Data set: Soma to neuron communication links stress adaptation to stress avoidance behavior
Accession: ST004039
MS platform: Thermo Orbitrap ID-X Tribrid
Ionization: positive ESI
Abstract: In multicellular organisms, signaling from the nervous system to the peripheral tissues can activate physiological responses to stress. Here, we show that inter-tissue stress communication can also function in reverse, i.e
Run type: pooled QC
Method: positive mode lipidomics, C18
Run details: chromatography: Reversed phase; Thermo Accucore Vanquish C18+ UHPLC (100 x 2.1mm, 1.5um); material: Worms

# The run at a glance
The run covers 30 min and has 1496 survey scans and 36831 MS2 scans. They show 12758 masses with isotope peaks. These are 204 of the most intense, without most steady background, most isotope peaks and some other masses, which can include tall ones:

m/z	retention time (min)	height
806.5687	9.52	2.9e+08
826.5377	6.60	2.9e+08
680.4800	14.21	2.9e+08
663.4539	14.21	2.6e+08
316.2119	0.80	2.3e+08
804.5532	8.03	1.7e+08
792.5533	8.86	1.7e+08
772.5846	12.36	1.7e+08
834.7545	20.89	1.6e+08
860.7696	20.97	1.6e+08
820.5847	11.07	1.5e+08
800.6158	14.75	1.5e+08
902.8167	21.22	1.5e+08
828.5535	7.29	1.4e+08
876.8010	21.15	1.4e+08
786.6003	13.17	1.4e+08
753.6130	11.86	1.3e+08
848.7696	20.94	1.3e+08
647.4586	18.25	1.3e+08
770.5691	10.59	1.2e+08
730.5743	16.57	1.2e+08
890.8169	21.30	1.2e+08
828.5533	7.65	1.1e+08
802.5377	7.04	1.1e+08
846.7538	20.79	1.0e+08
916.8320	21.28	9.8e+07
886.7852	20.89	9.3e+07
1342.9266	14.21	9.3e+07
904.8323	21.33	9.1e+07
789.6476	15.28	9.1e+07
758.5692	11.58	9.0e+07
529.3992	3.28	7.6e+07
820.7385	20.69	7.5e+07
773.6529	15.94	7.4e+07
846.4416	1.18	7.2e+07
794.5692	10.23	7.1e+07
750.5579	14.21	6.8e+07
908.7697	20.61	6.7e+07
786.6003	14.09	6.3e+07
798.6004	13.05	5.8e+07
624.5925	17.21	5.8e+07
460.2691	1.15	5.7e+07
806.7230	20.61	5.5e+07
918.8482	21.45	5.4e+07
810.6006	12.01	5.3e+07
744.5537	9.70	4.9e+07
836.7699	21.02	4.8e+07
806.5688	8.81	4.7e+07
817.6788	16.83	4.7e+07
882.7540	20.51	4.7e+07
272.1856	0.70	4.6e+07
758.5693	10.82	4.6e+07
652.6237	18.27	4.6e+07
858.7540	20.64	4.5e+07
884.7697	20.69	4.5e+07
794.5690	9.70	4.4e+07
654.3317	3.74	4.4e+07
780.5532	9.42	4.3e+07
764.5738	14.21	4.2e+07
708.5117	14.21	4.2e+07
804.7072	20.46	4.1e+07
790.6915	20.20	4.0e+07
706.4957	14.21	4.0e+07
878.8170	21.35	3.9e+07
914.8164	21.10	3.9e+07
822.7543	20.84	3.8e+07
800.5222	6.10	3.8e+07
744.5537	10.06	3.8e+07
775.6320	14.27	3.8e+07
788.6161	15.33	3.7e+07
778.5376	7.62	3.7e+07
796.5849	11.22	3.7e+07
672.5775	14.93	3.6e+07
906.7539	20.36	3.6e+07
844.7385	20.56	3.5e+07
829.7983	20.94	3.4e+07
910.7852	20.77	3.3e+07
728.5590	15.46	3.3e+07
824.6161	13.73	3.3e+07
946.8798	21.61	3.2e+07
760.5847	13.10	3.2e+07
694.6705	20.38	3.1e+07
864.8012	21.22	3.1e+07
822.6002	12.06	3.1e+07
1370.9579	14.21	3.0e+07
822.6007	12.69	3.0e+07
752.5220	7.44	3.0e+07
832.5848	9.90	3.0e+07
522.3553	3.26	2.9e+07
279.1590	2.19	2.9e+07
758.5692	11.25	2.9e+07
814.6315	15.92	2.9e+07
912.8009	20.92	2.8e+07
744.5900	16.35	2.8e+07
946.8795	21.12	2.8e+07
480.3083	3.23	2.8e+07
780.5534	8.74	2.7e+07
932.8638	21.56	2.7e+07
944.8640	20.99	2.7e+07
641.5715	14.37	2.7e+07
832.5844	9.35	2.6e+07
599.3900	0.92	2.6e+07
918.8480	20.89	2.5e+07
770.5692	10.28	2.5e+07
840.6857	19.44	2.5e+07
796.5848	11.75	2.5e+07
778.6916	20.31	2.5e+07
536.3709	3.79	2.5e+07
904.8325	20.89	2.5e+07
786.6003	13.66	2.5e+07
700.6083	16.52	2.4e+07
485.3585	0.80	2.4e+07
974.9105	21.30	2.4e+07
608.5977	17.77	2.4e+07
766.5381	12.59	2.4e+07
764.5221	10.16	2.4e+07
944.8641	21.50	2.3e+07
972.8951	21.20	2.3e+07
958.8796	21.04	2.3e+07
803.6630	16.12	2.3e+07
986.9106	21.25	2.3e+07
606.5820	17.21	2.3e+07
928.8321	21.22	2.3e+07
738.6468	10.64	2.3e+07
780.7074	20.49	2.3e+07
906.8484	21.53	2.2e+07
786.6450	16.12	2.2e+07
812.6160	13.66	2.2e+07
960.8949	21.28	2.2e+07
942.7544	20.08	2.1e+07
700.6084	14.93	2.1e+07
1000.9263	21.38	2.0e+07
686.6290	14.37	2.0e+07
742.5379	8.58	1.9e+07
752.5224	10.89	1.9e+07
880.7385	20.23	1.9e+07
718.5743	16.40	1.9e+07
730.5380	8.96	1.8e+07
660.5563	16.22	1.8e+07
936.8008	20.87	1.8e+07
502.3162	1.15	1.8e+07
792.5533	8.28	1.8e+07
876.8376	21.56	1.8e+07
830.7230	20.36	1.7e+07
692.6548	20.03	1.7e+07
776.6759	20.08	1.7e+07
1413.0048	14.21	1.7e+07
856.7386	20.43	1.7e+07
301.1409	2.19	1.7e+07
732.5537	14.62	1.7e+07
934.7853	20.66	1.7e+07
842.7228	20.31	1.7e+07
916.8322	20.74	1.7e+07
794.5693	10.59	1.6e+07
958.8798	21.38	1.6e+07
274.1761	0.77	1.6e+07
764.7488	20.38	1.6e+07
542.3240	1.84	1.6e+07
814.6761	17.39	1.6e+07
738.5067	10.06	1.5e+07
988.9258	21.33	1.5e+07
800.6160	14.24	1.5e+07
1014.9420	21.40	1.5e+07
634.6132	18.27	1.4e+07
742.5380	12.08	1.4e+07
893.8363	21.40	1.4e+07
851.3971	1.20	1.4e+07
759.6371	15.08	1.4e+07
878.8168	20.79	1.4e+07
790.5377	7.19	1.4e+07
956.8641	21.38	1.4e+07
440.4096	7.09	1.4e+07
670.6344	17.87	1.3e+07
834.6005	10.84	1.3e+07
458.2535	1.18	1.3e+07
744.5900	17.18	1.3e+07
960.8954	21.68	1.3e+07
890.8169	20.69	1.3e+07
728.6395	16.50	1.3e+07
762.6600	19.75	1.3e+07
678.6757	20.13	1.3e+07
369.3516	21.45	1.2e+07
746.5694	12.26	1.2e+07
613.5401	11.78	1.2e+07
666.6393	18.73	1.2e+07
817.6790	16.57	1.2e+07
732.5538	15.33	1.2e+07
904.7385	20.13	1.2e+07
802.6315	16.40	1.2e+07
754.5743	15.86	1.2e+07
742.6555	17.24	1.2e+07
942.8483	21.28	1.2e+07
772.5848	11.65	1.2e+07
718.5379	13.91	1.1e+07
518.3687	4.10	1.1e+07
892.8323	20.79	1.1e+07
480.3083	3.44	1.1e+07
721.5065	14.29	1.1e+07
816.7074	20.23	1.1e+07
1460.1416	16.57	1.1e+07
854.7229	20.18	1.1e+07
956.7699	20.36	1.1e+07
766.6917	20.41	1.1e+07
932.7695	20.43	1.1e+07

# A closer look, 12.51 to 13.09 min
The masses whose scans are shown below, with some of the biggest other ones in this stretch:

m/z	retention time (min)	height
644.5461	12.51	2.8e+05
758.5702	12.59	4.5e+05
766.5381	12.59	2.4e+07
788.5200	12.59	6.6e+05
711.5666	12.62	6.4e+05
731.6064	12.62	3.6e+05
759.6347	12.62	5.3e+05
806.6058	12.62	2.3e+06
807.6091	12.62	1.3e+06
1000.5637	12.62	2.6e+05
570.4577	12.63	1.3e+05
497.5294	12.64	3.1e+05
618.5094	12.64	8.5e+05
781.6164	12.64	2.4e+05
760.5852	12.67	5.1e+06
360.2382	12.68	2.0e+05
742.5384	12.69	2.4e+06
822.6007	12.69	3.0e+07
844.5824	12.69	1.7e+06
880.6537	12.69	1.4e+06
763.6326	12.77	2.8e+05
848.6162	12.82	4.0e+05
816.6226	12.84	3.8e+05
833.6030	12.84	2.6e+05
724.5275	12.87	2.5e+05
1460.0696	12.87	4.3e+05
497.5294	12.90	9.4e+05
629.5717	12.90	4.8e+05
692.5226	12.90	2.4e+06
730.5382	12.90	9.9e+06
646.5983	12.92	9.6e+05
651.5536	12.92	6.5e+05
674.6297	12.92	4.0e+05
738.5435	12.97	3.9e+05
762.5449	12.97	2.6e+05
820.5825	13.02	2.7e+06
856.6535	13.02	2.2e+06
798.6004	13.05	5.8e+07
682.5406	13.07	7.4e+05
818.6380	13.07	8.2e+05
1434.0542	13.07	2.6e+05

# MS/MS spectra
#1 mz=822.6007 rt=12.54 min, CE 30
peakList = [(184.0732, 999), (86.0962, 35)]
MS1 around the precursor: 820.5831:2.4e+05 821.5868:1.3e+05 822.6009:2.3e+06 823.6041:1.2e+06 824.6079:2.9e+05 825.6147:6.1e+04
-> Ion formula probably C47H85NO8P+.
Peak formulas, by exact mass:
m/z 184.0732 C5H15NO4P+

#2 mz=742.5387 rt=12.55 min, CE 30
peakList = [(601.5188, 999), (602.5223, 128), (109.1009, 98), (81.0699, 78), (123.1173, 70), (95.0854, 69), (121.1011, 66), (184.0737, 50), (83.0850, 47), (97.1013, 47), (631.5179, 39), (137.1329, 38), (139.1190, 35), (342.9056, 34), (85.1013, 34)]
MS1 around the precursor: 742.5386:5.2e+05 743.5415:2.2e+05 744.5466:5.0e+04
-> Ion formula C41H77NO8P+; adduct and structure open. (p = 1.00). Class: Glycerophospholipids.
Peak formulas, by exact mass:
m/z 81.0699 C6H9+
m/z 83.0850 C6H11+
m/z 95.0854 C7H11+
m/z 97.1013 C7H13+
m/z 109.1009 C8H13+
m/z 121.1011 C9H13+
m/z 123.1173 C9H15+
m/z 184.0737 C5H15NO4P+
m/z 601.5188 C39H69O4+

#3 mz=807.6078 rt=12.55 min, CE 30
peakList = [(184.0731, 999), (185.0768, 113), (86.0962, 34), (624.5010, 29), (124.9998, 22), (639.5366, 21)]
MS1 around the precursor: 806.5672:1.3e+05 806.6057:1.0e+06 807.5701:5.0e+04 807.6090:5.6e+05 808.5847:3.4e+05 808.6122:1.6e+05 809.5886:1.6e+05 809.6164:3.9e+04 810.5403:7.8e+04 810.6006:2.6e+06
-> Ion formula probably C47H85NO7P+.

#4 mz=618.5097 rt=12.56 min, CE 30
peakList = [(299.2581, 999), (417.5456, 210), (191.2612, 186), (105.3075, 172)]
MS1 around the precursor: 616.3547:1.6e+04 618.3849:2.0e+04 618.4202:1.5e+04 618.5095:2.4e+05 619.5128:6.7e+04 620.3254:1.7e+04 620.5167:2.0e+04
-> Ion formula probably C38H68NO5+.
Peak formulas, by exact mass:
m/z 299.2581 C18H35O3+

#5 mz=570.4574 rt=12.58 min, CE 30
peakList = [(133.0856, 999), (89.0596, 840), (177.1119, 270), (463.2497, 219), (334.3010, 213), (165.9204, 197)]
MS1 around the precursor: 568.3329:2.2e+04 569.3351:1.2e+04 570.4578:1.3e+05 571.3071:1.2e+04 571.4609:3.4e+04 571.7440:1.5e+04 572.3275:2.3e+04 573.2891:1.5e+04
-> Likely formula C29H60O9 ([M+NH4]+, ion C29H64NO9+). (p = 0.91). Class: Organooxygen compounds.
Structure candidates for C29H60O9 [M+NH4]+, most likely first:
CCCCCCCCCCCC(C)OCCOCCOCCOCCOCCOCCOCCOCCO 26%
CCCCCCCCCCCCCOCCOCCOCCOCCOCCOCCOCCOCCO 14%
CCCCCCCCCCC(CC)OCCOCCOCCOCCOCCOCCOCCOCCO (in silico) 4%
CCCCCCC(CCCCCC)OCCOCCOCCOCCOCCOCCOCCOCCO (in silico) 3%
something else 53%
Peak formulas, by exact mass:
m/z 89.0596 C4H9O2+
m/z 133.0856 C6H13O3+
m/z 177.1119 C8H17O4+

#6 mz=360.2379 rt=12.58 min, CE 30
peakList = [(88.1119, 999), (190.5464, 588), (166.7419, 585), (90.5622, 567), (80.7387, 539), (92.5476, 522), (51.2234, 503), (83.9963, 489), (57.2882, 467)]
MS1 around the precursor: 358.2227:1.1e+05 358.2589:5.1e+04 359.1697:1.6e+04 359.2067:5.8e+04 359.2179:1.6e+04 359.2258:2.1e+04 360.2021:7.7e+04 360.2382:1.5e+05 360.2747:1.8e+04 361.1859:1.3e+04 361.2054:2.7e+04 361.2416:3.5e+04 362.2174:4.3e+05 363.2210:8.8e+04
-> Ion formula probably C18H34NO6+. Another ion of the same compound would help confirm this. Much of the strong signal is not assigned to this ion.

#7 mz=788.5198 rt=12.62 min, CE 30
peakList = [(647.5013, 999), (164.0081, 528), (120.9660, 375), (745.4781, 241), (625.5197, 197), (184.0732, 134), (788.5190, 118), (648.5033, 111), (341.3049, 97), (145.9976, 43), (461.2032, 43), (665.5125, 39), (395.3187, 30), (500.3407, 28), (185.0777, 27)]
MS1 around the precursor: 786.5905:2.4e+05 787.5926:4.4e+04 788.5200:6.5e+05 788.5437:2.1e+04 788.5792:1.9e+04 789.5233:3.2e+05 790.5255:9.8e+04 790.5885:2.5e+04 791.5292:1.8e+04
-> Ion formula probably C43H76NNaO8P+. (p = 0.84). Class: Glycerophospholipids.
Peak formulas, by exact mass:
m/z 145.9976 C2H6NNaO3P+
m/z 164.0081 C2H8NNaO4P+
m/z 341.3049 C21H41O3+
m/z 625.5197 C41H69O4+
m/z 745.4781 C41H71NaO8P+
m/z 788.5190 C43H76NNaO8P+ precursor

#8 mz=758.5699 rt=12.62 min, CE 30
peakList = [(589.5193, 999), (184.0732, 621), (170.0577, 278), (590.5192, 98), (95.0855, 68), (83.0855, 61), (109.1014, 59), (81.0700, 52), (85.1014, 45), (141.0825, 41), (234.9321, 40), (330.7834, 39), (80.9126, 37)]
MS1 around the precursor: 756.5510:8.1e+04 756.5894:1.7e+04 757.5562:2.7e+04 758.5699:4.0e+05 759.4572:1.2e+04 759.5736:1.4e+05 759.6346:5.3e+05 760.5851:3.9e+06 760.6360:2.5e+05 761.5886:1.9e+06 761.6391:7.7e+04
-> Fragments are those of a phosphatidylcholine. Mass fits PC 34:2, C42H80NO8P, as [M+H]+.
Peak formulas, by exact mass:
m/z 81.0700 C6H9+
m/z 83.0855 C6H11+
m/z 85.1014 C6H13+
m/z 95.0855 C7H11+
m/z 109.1014 C8H13+
m/z 170.0577 C4H13NO4P+
m/z 184.0732 C5H15NO4P+
m/z 589.5193 C38H69O4+

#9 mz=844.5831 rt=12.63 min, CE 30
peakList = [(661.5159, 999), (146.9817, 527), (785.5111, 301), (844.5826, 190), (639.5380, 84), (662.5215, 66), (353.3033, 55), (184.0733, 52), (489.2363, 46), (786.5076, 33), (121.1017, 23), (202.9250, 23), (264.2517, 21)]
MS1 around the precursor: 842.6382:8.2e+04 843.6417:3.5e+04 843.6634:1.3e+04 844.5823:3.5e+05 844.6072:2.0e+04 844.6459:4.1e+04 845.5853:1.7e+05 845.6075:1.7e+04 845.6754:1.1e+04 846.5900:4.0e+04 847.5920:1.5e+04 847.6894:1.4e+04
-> Likely formula C47H84NO8P ([M+Na]+, ion C47H84NNaO8P+). (p = 0.98). Class: Glycerophospholipids.
Peak formulas, by exact mass:
m/z 146.9817 C2H5NaO4P+
m/z 489.2363 C25H39NaO6P+
m/z 844.5826 C47H84NNaO8P+ precursor

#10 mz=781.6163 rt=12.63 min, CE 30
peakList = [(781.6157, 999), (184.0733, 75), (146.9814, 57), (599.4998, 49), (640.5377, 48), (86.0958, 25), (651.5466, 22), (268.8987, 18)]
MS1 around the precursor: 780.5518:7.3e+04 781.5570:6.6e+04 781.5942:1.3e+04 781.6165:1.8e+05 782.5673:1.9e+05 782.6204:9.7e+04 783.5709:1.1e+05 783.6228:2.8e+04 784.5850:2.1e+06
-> Ion formula probably C43H87N2NaO6P+. (p = 0.58).
Peak formulas, by exact mass:
m/z 86.0958 C5H12N+
m/z 146.9814 C2H5NaO4P+
m/z 651.5466 C40H76O4P+
m/z 781.6157 C43H87N2NaO6P+ precursor

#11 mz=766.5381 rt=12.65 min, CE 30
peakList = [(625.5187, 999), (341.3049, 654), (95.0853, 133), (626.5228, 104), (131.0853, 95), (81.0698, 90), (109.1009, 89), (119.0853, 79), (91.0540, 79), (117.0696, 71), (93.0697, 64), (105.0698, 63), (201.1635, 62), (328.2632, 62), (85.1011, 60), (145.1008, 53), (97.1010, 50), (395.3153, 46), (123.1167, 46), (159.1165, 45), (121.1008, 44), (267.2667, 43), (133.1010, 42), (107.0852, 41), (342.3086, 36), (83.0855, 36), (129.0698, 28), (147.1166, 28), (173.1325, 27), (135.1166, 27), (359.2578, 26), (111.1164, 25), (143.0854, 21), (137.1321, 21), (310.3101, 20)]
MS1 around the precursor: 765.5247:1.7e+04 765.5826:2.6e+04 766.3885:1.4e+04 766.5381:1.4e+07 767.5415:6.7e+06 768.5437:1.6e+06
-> Lipid: PE 38:5 (C43H76NO8P, [M+H]+).
Peak formulas, by exact mass:
m/z 81.0698 C6H9+
m/z 85.1011 C6H13+
m/z 91.0540 C7H7+
m/z 93.0697 C7H9+
m/z 95.0853 C7H11+
m/z 97.1010 C7H13+
m/z 105.0698 C8H9+
m/z 107.0852 C8H11+
m/z 109.1009 C8H13+
m/z 117.0696 C9H9+
m/z 119.0853 C9H11+
m/z 121.1008 C9H13+
m/z 123.1167 C9H15+
m/z 131.0853 C10H11+
m/z 133.1010 C10H13+
m/z 145.1008 C11H13+
m/z 159.1165 C12H15+
m/z 201.1635 C15H21+
m/z 328.2632 C22H34NO+
m/z 341.3049 C21H41O3+
m/z 395.3153 C24H43O4+
m/z 625.5187 C41H69O4+

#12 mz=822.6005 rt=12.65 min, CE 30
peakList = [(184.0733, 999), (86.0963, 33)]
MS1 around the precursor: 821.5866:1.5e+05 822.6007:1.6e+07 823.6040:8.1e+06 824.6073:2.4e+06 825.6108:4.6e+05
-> Appears at about the same time as scan 9, and together they fit one molecule, C47H84NO8P, as [M+Na]+ there and [M+H]+ here. So this ion is probably C47H85NO8P+.
Peak formulas, by exact mass:
m/z 184.0733 C5H15NO4P+

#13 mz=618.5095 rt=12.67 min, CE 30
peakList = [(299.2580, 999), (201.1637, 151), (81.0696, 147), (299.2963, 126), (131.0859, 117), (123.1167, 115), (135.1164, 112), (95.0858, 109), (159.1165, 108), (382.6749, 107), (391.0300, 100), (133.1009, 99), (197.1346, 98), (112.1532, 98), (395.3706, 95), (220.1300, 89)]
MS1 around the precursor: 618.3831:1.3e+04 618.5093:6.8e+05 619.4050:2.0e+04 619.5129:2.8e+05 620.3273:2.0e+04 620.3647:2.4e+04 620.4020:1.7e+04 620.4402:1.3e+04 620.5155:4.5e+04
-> Likely formula C38H64O5 ([M+NH4]+, ion C38H68NO5+). (p = 1.00).
Peak formulas, by exact mass:
m/z 81.0696 C6H9+
m/z 95.0858 C7H11+
m/z 123.1167 C9H15+
m/z 131.0859 C10H11+
m/z 133.1009 C10H13+
m/z 135.1164 C10H15+
m/z 159.1165 C12H15+
m/z 201.1637 C15H21+
m/z 299.2580 C18H35O3+

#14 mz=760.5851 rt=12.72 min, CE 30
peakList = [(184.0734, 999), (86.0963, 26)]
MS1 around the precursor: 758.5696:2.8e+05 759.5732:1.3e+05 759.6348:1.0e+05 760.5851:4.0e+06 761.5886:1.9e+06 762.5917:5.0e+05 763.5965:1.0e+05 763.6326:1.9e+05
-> Likely formula C42H82NO8P ([M+H]+, ion C42H83NO8P+). (p = 0.94). Class: Glycerophospholipids.
Peak formulas, by exact mass:
m/z 184.0734 C5H15NO4P+

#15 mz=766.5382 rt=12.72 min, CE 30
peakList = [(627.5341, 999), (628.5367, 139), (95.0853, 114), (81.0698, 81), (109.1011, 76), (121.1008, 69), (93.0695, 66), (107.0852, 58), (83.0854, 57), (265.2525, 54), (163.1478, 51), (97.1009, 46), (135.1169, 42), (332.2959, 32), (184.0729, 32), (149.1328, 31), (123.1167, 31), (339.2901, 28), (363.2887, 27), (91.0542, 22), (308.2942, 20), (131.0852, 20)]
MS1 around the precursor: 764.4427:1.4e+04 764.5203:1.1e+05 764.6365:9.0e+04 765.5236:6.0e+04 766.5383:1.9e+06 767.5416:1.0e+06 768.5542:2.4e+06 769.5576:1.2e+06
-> Ion formula C43H77NO8P+; adduct and structure open. (p = 0.99). Class: Glycerophospholipids.
Peak formulas, by exact mass:
m/z 81.0698 C6H9+
m/z 83.0854 C6H11+
m/z 93.0695 C7H9+
m/z 95.0853 C7H11+
m/z 97.1009 C7H13+
m/z 107.0852 C8H11+
m/z 109.1011 C8H13+
m/z 121.1008 C9H13+
m/z 135.1169 C10H15+
m/z 163.1478 C12H19+
m/z 265.2525 C18H33O+
m/z 627.5341 C41H71O4+

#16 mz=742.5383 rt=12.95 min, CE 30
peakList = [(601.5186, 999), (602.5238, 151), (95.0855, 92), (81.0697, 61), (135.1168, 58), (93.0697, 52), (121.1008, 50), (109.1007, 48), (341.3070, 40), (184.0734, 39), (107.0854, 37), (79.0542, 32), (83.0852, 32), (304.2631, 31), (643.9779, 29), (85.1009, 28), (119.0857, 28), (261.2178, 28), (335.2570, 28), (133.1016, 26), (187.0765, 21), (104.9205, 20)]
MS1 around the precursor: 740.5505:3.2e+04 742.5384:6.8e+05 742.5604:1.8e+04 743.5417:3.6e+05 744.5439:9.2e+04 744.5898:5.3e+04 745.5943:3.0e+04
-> Lipid: PE 36:3 (C41H76NO8P, [M+H]+).
Peak formulas, by exact mass:
m/z 81.0697 C6H9+
m/z 93.0697 C7H9+
m/z 95.0855 C7H11+
m/z 109.1007 C8H13+
m/z 121.1008 C9H13+
m/z 135.1168 C10H15+
m/z 601.5186 C39H69O4+

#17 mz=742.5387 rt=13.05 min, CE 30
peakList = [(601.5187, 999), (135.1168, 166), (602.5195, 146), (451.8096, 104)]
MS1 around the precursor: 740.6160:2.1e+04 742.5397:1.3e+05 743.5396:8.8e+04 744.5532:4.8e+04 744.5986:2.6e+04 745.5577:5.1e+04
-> Ion formula C41H77NO8P+; adduct and structure open. (p = 1.00). Class: Glycerophospholipids.
Peak formulas, by exact mass:
m/z 135.1168 C10H15+
m/z 601.5187 C39H69O4+

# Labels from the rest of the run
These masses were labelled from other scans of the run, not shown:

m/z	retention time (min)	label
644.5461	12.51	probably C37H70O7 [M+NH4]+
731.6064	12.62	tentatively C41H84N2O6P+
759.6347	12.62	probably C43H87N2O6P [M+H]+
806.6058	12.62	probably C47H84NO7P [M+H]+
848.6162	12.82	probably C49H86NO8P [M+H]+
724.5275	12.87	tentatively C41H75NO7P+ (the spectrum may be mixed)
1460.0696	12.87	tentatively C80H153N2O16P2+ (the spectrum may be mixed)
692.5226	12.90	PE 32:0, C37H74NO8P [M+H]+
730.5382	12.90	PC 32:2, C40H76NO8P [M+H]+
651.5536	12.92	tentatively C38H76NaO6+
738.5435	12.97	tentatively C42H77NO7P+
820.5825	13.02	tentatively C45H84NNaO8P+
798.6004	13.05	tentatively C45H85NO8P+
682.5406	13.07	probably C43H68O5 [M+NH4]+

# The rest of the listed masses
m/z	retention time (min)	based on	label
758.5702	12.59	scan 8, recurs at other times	PC 34:2, C42H80NO8P [M+H]+ (perhaps background, or a peak's tail)
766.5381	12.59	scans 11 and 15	PE 38:5, C43H76NO8P [M+H]+
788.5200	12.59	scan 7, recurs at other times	tentatively C43H76NNaO8P+ (perhaps background, or a peak's tail)
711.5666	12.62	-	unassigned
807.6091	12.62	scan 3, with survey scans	probably an isotope peak of 806.6058
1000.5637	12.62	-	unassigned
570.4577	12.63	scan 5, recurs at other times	probably C29H60O9 [M+NH4]+ (perhaps background, or a peak's tail)
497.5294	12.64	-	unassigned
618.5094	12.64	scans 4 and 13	probably C38H64O5 [M+NH4]+
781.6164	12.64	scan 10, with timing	probably [M+Na]+ of the molecule that gives 759.6347 (C43H87N2O6P)
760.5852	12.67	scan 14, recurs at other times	probably C42H82NO8P [M+H]+ (perhaps background, or a peak's tail)
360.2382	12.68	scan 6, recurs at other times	tentatively C18H34NO6+ (the spectrum may be mixed) (perhaps background, or a peak's tail)
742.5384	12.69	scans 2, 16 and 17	PE 36:3, C41H76NO8P [M+H]+
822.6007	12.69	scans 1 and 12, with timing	probably [M+H]+ of the molecule that gives 844.5824 (C47H84NO8P)
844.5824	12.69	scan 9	probably C47H84NO8P [M+Na]+
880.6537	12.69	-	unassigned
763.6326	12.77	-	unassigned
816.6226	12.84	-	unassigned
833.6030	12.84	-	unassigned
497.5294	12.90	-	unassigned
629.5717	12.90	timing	probably [M+H]+ of the molecule that gives 651.5536 (tentatively C38H76O6)
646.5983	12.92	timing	probably [M+NH4]+ of the molecule that gives 651.5536 (tentatively C38H76O6)
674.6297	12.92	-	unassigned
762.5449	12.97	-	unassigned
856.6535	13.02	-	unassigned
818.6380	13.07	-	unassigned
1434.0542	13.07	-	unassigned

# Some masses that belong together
- At 12.62 min, 2 masses probably come from one molecule, C43H87N2O6P: 759.6347 [M+H]+ and 781.6164 [M+Na]+.
- At 12.69 min, 2 masses probably come from one molecule, C47H84NO8P: 844.5824 [M+Na]+ and 822.6007 [M+H]+.
- At 12.92 min, 3 masses probably come from one molecule, C38H76O6: 651.5536 [M+Na]+, 629.5717 [M+H]+ and 646.5983 [M+NH4]+.